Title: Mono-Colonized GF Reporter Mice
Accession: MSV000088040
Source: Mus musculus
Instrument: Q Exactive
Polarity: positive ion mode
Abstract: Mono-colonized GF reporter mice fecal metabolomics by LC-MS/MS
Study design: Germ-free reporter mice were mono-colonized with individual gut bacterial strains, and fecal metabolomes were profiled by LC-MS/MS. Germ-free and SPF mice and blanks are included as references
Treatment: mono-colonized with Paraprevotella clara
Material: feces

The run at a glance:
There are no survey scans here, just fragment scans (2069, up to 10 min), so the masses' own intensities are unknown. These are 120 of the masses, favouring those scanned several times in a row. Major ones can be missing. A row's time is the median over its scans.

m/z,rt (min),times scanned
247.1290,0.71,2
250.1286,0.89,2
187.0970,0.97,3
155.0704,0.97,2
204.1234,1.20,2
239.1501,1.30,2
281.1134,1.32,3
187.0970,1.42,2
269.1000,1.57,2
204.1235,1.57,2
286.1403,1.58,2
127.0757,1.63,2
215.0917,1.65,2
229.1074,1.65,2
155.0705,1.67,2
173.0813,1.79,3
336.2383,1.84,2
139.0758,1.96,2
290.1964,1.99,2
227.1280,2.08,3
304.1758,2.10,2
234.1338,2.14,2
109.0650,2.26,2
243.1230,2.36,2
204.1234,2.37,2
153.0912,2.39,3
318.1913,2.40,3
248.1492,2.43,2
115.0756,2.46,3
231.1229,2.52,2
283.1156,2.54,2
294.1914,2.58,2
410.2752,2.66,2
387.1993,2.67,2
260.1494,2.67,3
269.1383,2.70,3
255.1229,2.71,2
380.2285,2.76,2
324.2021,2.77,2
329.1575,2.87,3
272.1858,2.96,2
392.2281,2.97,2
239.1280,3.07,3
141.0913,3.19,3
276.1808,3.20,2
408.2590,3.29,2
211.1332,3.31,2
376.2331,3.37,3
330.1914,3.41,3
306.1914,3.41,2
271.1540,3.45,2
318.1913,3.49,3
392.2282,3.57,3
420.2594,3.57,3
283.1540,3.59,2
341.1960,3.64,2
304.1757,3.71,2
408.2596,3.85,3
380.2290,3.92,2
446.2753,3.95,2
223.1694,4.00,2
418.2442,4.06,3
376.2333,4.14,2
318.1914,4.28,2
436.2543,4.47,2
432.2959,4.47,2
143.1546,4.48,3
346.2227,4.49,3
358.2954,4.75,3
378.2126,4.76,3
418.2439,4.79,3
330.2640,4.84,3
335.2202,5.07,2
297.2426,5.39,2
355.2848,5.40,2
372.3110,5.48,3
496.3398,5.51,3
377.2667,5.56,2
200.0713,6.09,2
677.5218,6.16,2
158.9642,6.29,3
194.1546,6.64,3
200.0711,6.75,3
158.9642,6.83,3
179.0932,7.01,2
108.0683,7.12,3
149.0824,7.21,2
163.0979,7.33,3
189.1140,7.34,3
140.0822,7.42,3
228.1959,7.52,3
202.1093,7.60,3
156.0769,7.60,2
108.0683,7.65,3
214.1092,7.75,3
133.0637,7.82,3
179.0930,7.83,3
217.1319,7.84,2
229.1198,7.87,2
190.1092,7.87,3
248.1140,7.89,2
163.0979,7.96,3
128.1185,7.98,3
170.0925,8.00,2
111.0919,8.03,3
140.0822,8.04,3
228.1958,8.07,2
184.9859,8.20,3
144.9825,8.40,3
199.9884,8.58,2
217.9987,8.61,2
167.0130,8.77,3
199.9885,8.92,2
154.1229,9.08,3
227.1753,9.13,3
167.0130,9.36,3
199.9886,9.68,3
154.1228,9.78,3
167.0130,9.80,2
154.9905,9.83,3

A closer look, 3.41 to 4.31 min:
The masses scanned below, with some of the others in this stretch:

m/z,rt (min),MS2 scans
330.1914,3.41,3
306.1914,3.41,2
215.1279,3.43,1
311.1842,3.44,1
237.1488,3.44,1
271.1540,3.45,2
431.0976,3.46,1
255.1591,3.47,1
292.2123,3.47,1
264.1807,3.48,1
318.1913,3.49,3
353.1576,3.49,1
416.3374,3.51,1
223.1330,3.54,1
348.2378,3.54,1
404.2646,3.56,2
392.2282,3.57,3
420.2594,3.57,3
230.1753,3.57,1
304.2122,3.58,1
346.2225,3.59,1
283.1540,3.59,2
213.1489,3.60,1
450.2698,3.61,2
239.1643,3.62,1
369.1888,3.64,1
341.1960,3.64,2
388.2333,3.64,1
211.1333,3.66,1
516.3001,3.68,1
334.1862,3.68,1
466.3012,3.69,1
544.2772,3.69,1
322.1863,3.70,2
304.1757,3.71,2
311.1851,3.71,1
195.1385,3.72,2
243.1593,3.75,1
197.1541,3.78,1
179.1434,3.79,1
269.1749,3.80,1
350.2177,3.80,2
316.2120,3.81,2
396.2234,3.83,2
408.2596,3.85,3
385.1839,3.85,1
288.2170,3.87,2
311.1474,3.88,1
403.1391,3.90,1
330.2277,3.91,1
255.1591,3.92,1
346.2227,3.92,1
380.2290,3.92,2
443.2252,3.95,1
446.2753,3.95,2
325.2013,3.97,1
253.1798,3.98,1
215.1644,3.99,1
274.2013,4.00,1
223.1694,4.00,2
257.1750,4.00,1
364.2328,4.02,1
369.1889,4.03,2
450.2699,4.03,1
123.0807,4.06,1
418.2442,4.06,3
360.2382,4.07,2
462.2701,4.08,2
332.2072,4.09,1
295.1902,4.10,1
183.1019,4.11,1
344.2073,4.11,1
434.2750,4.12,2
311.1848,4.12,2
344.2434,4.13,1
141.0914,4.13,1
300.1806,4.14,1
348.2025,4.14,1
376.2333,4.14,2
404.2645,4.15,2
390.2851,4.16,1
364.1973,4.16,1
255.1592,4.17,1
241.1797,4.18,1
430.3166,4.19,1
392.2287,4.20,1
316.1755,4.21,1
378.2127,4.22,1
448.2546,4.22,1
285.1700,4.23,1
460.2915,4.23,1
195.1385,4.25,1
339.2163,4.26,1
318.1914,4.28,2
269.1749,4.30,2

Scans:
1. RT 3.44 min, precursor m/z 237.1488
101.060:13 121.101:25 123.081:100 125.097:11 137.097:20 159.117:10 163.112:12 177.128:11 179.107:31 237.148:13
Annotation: Composition C14H21O3+; not identified further.
Assigned peaks: 101.060 = C5H9O2+; 125.097 = C8H13O+; 159.117 = C12H15+; 163.112 = C11H15O+; 177.128 = C12H17O+; 179.107 = C11H15O2+; 237.148 = C14H21O3+ precursor
Ranked candidates for C14H20O3 [M+H]+: CC(=O)C=C(C)C12OOC(C=C1C)CC2(C)C 19%; CC(=O)C=C(C)C12OC1(C)C1OC1CC2(C)C 5%; something else 76%

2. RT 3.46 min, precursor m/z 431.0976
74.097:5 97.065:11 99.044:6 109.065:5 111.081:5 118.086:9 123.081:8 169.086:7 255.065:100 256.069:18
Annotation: Likely formula C21H18O10 ([M+H]+, ion C21H19O10+).
Assigned peaks: 97.065 = C6H9O+; 99.044 = C5H7O2+; 109.065 = C7H9O+; 111.081 = C7H11O+; 169.086 = C9H13O3+; 255.065 = C15H11O4+

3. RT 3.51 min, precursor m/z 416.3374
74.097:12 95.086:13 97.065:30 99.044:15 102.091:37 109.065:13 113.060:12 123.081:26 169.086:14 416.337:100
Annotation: Ion formula probably C23H46NO5+. The call may need more than this one scan.
Assigned peaks: 95.086 = C7H11+; 97.065 = C6H9O+; 99.044 = C5H7O2+; 109.065 = C7H9O+; 113.060 = C6H9O2+; 169.086 = C9H13O3+; 416.337 = C23H46NO5+ precursor

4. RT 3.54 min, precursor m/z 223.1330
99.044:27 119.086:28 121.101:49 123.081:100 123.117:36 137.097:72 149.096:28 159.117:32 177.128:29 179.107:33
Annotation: Composition C13H19O3+; not identified further.
Assigned peaks: 99.044 = C5H7O2+; 119.086 = C9H11+; 123.117 = C9H15+; 149.096 = C10H13O+; 159.117 = C12H15+; 177.128 = C12H17O+; 179.107 = C11H15O2+

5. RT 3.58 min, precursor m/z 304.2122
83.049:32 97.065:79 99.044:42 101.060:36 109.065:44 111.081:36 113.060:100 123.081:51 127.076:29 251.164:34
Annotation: Ion formula probably C15H30NO5+.
Assigned peaks: 83.049 = C5H7O+; 97.065 = C6H9O+; 99.044 = C5H7O2+; 101.060 = C5H9O2+; 109.065 = C7H9O+; 111.081 = C7H11O+; 113.060 = C6H9O2+; 127.076 = C7H11O2+; 251.164 = C15H23O3+

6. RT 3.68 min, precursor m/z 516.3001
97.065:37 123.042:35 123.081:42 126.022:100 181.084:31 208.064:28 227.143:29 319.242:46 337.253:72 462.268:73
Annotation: [M+H]+ of C26H45NO7S. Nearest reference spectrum Taurocholic acid, CC(CCC(=O)NCCS(=O)(=O)O)C1CCC2C3C(O)CC4CC(O)CCC4(C)C3CC(O)C12C; the fit is partial, so an isomer is as likely.
Assigned peaks: 126.022 = C2H8NO3S+; 208.064 = C7H14NO4S+; 227.143 = C16H19O+; 319.242 = C24H31+; 337.253 = C24H33O+; 462.268 = C26H40NO4S+

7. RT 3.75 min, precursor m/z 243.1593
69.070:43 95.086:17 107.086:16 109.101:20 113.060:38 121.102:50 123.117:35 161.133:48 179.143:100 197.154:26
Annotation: Composition C13H23O4+; not identified further.
Assigned peaks: 69.070 = C5H9+; 95.086 = C7H11+; 107.086 = C8H11+; 109.101 = C8H13+; 113.060 = C6H9O2+; 123.117 = C9H15+; 161.133 = C12H17+; 179.143 = C12H19O+; 197.154 = C12H21O2+

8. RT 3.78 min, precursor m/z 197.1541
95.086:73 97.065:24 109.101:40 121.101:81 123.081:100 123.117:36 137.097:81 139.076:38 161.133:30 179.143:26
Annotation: Composition C12H21O2+; not identified further.
Assigned peaks: 95.086 = C7H11+; 97.065 = C6H9O+; 109.101 = C8H13+; 123.117 = C9H15+; 139.076 = C8H11O2+; 161.133 = C12H17+; 179.143 = C12H19O+

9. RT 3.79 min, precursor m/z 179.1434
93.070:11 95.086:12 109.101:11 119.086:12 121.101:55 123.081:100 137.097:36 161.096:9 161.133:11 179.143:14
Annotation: Composition C12H19O+; not identified further.
Assigned peaks: 93.070 = C7H9+; 95.086 = C7H11+; 109.101 = C8H13+; 119.086 = C9H11+; 161.133 = C12H17+; 179.143 = C12H19O+ precursor

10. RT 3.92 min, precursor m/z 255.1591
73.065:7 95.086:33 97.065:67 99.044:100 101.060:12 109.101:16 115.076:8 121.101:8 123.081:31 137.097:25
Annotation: Likely formula C14H22O4 ([M+H]+, ion C14H23O4+).
Assigned peaks: 73.065 = C4H9O+; 95.086 = C7H11+; 97.065 = C6H9O+; 99.044 = C5H7O2+; 101.060 = C5H9O2+; 109.101 = C8H13+; 115.076 = C6H11O2+

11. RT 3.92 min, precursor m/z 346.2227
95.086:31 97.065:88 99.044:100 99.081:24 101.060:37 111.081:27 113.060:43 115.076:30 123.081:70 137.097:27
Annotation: Composition C17H32NO6+; not identified further.
Assigned peaks: 95.086 = C7H11+; 97.065 = C6H9O+; 99.044 = C5H7O2+; 99.081 = C6H11O+; 101.060 = C5H9O2+; 111.081 = C7H11O+; 113.060 = C6H9O2+; 115.076 = C6H11O2+

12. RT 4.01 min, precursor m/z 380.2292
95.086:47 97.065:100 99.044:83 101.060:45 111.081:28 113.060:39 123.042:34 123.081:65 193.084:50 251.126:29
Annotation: Likely formula C17H30O8 ([M+NH4]+, ion C17H34NO8+).
Assigned peaks: 95.086 = C7H11+; 97.065 = C6H9O+; 99.044 = C5H7O2+; 101.060 = C5H9O2+; 111.081 = C7H11O+; 113.060 = C6H9O2+

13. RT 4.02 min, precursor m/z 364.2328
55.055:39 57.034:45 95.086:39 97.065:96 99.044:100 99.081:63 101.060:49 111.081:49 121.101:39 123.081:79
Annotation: Likely formula C17H30O7 ([M+NH4]+, ion C17H34NO7+).
Assigned peaks: 55.055 = C4H7+; 57.034 = C3H5O+; 95.086 = C7H11+; 97.065 = C6H9O+; 99.044 = C5H7O2+; 99.081 = C6H11O+; 101.060 = C5H9O2+; 111.081 = C7H11O+

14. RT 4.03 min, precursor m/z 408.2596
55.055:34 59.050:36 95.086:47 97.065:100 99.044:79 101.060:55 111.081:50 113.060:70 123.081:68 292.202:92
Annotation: Likely formula C19H34O8 ([M+NH4]+, ion C19H38NO8+).
Assigned peaks: 55.055 = C4H7+; 59.050 = C3H7O+; 95.086 = C7H11+; 97.065 = C6H9O+; 99.044 = C5H7O2+; 101.060 = C5H9O2+; 111.081 = C7H11O+; 113.060 = C6H9O2+

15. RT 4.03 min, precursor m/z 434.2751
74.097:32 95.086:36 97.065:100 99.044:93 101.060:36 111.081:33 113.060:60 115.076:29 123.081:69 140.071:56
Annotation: Ion formula probably C21H40NO8+.
Assigned peaks: 95.086 = C7H11+; 97.065 = C6H9O+; 99.044 = C5H7O2+; 101.060 = C5H9O2+; 111.081 = C7H11O+; 113.060 = C6H9O2+; 115.076 = C6H11O2+

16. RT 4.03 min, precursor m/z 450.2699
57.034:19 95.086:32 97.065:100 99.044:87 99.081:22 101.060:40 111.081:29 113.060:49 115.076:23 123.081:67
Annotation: Likely formula C21H36O9 ([M+NH4]+, ion C21H40NO9+).
Assigned peaks: 57.034 = C3H5O+; 95.086 = C7H11+; 97.065 = C6H9O+; 99.044 = C5H7O2+; 99.081 = C6H11O+; 101.060 = C5H9O2+; 111.081 = C7H11O+; 113.060 = C6H9O2+; 115.076 = C6H11O2+

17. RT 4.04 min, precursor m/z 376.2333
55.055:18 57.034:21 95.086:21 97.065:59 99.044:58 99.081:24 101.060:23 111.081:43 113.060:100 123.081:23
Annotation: Composition C18H34NO7+; not identified further.
Assigned peaks: 55.055 = C4H7+; 57.034 = C3H5O+; 95.086 = C7H11+; 97.065 = C6H9O+; 99.044 = C5H7O2+; 99.081 = C6H11O+; 101.060 = C5H9O2+; 111.081 = C7H11O+; 113.060 = C6H9O2+

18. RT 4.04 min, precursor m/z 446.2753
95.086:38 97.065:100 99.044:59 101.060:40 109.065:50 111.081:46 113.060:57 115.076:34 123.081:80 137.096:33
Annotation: Composition C22H40NO8+; not identified further.
Assigned peaks: 95.086 = C7H11+; 97.065 = C6H9O+; 99.044 = C5H7O2+; 101.060 = C5H9O2+; 109.065 = C7H9O+; 111.081 = C7H11O+; 113.060 = C6H9O2+; 115.076 = C6H11O2+

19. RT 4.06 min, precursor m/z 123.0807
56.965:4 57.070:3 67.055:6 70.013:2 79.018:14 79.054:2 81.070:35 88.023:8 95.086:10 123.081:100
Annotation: Likely formula C8H10O ([M+H]+, ion C8H11O+).
Assigned peaks: 57.070 = C4H9+; 67.055 = C5H7+; 79.018 = C5H3O+; 79.054 = C6H7+; 81.070 = C6H9+; 95.086 = C7H11+
Ranked candidates for C8H10O [M+H]+: 4-Ethylphenol, CCc1ccc(O)cc1 6%; 1-Phenylethanol, CC(O)c1ccccc1 5%; 2-Methylbenzyl alcohol, Cc1ccccc1CO 4%; 2,6-Xylenol, Cc1cccc(C)c1O 3%; something else 82%

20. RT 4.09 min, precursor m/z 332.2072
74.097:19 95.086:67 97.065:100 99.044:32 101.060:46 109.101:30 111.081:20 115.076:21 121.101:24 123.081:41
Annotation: Composition C16H30NO6+; not identified further.
Assigned peaks: 95.086 = C7H11+; 97.065 = C6H9O+; 99.044 = C5H7O2+; 101.060 = C5H9O2+; 109.101 = C8H13+; 111.081 = C7H11O+; 115.076 = C6H11O2+

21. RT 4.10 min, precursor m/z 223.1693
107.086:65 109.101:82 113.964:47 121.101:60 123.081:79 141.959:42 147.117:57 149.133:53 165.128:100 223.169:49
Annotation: Composition C14H23O2+; not identified further.
Assigned peaks: 107.086 = C8H11+; 109.101 = C8H13+; 147.117 = C11H15+; 149.133 = C11H17+; 165.128 = C11H17O+; 223.169 = C14H23O2+ precursor

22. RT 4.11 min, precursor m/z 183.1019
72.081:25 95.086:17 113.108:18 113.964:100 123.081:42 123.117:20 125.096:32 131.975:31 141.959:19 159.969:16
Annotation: Likely formula C10H14O3 ([M+H]+, ion C10H15O3+). Much of the strong signal is not assigned to this ion.

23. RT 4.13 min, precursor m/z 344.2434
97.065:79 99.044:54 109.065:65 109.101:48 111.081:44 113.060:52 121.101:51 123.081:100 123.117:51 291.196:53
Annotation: Composition C18H34NO5+; not identified further.
Assigned peaks: 97.065 = C6H9O+; 99.044 = C5H7O2+; 109.065 = C7H9O+; 109.101 = C8H13+; 111.081 = C7H11O+; 113.060 = C6H9O2+; 123.117 = C9H15+; 291.196 = C18H27O3+

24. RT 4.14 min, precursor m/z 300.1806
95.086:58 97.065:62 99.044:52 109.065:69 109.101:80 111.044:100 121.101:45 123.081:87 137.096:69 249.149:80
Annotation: Composition C15H26NO5+; not identified further.
Assigned peaks: 95.086 = C7H11+; 97.065 = C6H9O+; 99.044 = C5H7O2+; 109.065 = C7H9O+; 109.101 = C8H13+; 111.044 = C6H7O2+

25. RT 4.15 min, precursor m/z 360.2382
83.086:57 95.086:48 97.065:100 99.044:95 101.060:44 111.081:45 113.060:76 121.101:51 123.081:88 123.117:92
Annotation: Composition C18H34NO6+; not identified further.
Assigned peaks: 83.086 = C6H11+; 95.086 = C7H11+; 97.065 = C6H9O+; 99.044 = C5H7O2+; 101.060 = C5H9O2+; 111.081 = C7H11O+; 113.060 = C6H9O2+; 123.117 = C9H15+

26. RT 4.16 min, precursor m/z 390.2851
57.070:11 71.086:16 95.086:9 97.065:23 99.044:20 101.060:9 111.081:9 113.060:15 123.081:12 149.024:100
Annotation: Ion formula probably C20H40NO6+. This ion alone may not settle the call.
Assigned peaks: 57.070 = C4H9+; 71.086 = C5H11+; 95.086 = C7H11+; 97.065 = C6H9O+; 99.044 = C5H7O2+; 101.060 = C5H9O2+; 111.081 = C7H11O+; 113.060 = C6H9O2+; 149.024 = C8H5O3+

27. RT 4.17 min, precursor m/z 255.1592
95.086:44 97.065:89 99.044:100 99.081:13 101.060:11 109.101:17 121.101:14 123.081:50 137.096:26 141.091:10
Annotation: Composition C14H23O4+; not identified further.
Assigned peaks: 95.086 = C7H11+; 97.065 = C6H9O+; 99.044 = C5H7O2+; 99.081 = C6H11O+; 101.060 = C5H9O2+; 109.101 = C8H13+; 141.091 = C8H13O2+

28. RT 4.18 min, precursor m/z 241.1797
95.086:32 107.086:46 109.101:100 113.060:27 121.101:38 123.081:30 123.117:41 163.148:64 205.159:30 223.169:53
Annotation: Likely formula C14H24O3 ([M+H]+, ion C14H25O3+).
Assigned peaks: 95.086 = C7H11+; 107.086 = C8H11+; 109.101 = C8H13+; 113.060 = C6H9O2+; 123.117 = C9H15+; 163.148 = C12H19+; 205.159 = C14H21O+; 223.169 = C14H23O2+

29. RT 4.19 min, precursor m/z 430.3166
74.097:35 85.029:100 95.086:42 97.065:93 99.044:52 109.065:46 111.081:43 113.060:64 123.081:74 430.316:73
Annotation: Level 3: CAR 16:1;O2 | C23H43NO6 | [M+H]+.
Assigned peaks: 74.097 = C4H12N+; 85.029 = C4H5O2+; 95.086 = C7H11+; 97.065 = C6H9O+; 99.044 = C5H7O2+; 109.065 = C7H9O+; 111.081 = C7H11O+; 113.060 = C6H9O2+; 430.316 = C23H44NO6+ precursor

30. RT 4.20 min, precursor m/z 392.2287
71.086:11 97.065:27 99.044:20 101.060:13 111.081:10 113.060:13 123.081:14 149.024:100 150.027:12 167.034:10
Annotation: Likely formula C18H30O8 ([M+NH4]+, ion C18H34NO8+).
Assigned peaks: 71.086 = C5H11+; 97.065 = C6H9O+; 99.044 = C5H7O2+; 101.060 = C5H9O2+; 111.081 = C7H11O+; 113.060 = C6H9O2+; 149.024 = C8H5O3+; 167.034 = C8H7O4+

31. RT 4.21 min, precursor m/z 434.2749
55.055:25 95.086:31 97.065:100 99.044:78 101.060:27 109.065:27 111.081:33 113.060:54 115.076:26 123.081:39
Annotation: Ion formula probably C21H40NO8+.
Assigned peaks: 55.055 = C4H7+; 95.086 = C7H11+; 97.065 = C6H9O+; 99.044 = C5H7O2+; 101.060 = C5H9O2+; 109.065 = C7H9O+; 111.081 = C7H11O+; 113.060 = C6H9O2+; 115.076 = C6H11O2+

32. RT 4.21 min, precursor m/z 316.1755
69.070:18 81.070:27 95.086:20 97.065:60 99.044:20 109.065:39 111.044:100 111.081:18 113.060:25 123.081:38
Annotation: Composition C15H26NO6+; not identified further.
Assigned peaks: 69.070 = C5H9+; 81.070 = C6H9+; 95.086 = C7H11+; 97.065 = C6H9O+; 99.044 = C5H7O2+; 109.065 = C7H9O+; 111.044 = C6H7O2+; 111.081 = C7H11O+; 113.060 = C6H9O2+

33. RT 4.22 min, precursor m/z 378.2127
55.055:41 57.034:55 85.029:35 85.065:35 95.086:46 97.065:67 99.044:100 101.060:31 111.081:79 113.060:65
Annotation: Composition C17H32NO8+; not identified further.
Assigned peaks: 55.055 = C4H7+; 57.034 = C3H5O+; 85.029 = C4H5O2+; 85.065 = C5H9O+; 95.086 = C7H11+; 97.065 = C6H9O+; 99.044 = C5H7O2+; 101.060 = C5H9O2+; 111.081 = C7H11O+; 113.060 = C6H9O2+
Ranked candidates for C17H28O8 [M+NH4]+: C(OCC(COCC1CO1)(COCC1CO1)COCC1CO1)C1CO1 23%; something else 77%

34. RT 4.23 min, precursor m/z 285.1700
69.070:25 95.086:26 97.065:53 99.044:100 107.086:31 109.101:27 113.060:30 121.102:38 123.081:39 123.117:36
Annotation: Composition C15H25O5+; not identified further.
Assigned peaks: 69.070 = C5H9+; 95.086 = C7H11+; 97.065 = C6H9O+; 99.044 = C5H7O2+; 107.086 = C8H11+; 109.101 = C8H13+; 113.060 = C6H9O2+; 123.117 = C9H15+

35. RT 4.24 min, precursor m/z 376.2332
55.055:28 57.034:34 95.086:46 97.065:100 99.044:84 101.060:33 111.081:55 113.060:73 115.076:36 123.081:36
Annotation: Composition C18H34NO7+; not identified further.
Assigned peaks: 55.055 = C4H7+; 57.034 = C3H5O+; 95.086 = C7H11+; 97.065 = C6H9O+; 99.044 = C5H7O2+; 101.060 = C5H9O2+; 111.081 = C7H11O+; 113.060 = C6H9O2+; 115.076 = C6H11O2+

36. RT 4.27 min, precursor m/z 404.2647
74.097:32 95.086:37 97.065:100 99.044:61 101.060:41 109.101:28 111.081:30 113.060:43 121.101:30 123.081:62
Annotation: Composition C20H38NO7+; not identified further.
Assigned peaks: 95.086 = C7H11+; 97.065 = C6H9O+; 99.044 = C5H7O2+; 101.060 = C5H9O2+; 109.101 = C8H13+; 111.081 = C7H11O+; 113.060 = C6H9O2+

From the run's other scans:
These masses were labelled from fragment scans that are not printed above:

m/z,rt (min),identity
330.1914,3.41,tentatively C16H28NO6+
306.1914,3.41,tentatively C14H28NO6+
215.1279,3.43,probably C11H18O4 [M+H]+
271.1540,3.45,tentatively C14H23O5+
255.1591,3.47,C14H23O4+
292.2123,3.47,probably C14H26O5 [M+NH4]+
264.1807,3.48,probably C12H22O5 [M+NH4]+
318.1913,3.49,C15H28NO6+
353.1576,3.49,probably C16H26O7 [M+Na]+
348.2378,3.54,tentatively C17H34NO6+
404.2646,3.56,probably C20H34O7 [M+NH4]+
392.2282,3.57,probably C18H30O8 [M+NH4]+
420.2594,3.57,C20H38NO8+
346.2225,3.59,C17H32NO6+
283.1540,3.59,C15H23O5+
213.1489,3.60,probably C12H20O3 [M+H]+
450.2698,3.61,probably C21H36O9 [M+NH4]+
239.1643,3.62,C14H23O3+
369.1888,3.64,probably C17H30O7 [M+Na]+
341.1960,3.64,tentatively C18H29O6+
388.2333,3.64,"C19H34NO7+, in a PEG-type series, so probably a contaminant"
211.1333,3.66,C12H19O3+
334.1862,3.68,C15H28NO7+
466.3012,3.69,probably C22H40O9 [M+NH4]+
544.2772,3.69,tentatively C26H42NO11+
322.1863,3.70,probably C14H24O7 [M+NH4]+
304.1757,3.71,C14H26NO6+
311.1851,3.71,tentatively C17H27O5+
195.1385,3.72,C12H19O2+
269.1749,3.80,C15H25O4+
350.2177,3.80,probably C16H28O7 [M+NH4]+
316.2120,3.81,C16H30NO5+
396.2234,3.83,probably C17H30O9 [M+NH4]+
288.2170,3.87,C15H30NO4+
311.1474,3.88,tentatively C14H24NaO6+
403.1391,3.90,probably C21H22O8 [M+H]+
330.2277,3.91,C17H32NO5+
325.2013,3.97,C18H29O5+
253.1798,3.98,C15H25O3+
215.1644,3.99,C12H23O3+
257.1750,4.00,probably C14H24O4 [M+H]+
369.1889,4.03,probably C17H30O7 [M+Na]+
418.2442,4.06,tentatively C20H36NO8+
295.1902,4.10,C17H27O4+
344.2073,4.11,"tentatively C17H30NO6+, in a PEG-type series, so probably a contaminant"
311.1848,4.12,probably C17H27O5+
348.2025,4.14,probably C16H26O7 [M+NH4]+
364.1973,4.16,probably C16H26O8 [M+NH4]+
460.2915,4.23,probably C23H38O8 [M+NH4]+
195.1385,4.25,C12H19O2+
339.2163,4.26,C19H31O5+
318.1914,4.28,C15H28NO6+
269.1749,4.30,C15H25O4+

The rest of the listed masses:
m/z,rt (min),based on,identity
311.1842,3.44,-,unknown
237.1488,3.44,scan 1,C14H21O3+
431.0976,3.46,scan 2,probably C21H18O10 [M+H]+
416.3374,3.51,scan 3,tentatively C23H46NO5+
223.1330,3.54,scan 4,C13H19O3+
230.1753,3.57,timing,probably [M+NH4]+ of the molecule that gives 213.1489 (C12H20O3)
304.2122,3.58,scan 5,tentatively C15H30NO5+
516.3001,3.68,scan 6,"tentatively Taurocholic acid or an isomer, C26H45NO7S [M+H]+"
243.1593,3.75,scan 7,C13H23O4+
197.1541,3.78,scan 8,C12H21O2+
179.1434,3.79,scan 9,C12H19O+
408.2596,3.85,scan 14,probably C19H34O8 [M+NH4]+
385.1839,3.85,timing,probably [M+Na]+ of the molecule that gives 380.2290 (C17H30O8)
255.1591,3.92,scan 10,probably C14H22O4 [M+H]+
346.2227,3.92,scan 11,C17H32NO6+
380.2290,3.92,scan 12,probably C17H30O8 [M+NH4]+
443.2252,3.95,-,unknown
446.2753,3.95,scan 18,C22H40NO8+
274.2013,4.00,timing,probably [M+NH4]+ of the molecule that gives 257.1750 (C14H24O4)
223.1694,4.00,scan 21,C14H23O2+
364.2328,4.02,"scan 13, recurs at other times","probably C17H30O7 [M+NH4]+ (perhaps background, or a peak's tail)"
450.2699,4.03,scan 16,probably C21H36O9 [M+NH4]+
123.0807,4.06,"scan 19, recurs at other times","probably C8H10O [M+H]+ (perhaps background, or a peak's tail)"
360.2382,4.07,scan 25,C18H34NO6+
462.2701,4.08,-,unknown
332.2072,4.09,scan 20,C16H30NO6+
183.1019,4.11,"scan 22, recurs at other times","probably C10H14O3 [M+H]+ (the spectrum may be mixed) (perhaps background, or a peak's tail)"
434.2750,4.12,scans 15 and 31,tentatively C21H40NO8+
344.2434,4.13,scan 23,C18H34NO5+
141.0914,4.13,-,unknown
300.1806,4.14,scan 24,"C15H26NO5+, in a PEG-type series, so probably a contaminant"
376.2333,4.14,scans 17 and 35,C18H34NO7+
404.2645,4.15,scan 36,C20H38NO7+
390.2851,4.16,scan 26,tentatively C20H40NO6+
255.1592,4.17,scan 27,C14H23O4+
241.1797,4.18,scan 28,probably C14H24O3 [M+H]+
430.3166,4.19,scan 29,"CAR 16:1;O2, C23H43NO6 [M+H]+"
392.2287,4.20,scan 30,probably C18H30O8 [M+NH4]+
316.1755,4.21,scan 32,C15H26NO6+
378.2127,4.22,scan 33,C17H32NO8+
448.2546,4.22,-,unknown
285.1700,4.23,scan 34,C15H25O5+

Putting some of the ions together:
- At 3.60 min, 2 masses probably come from one molecule, C12H20O3: 213.1489 [M+H]+ and 230.1753 [M+NH4]+.
- At 3.92 min, 2 masses probably come from one molecule, C17H30O8: 380.2290 [M+NH4]+ and 385.1839 [M+Na]+.
- At 4.00 min, 2 masses probably come from one molecule, C14H24O4: 257.1750 [M+H]+ and 274.2013 [M+NH4]+.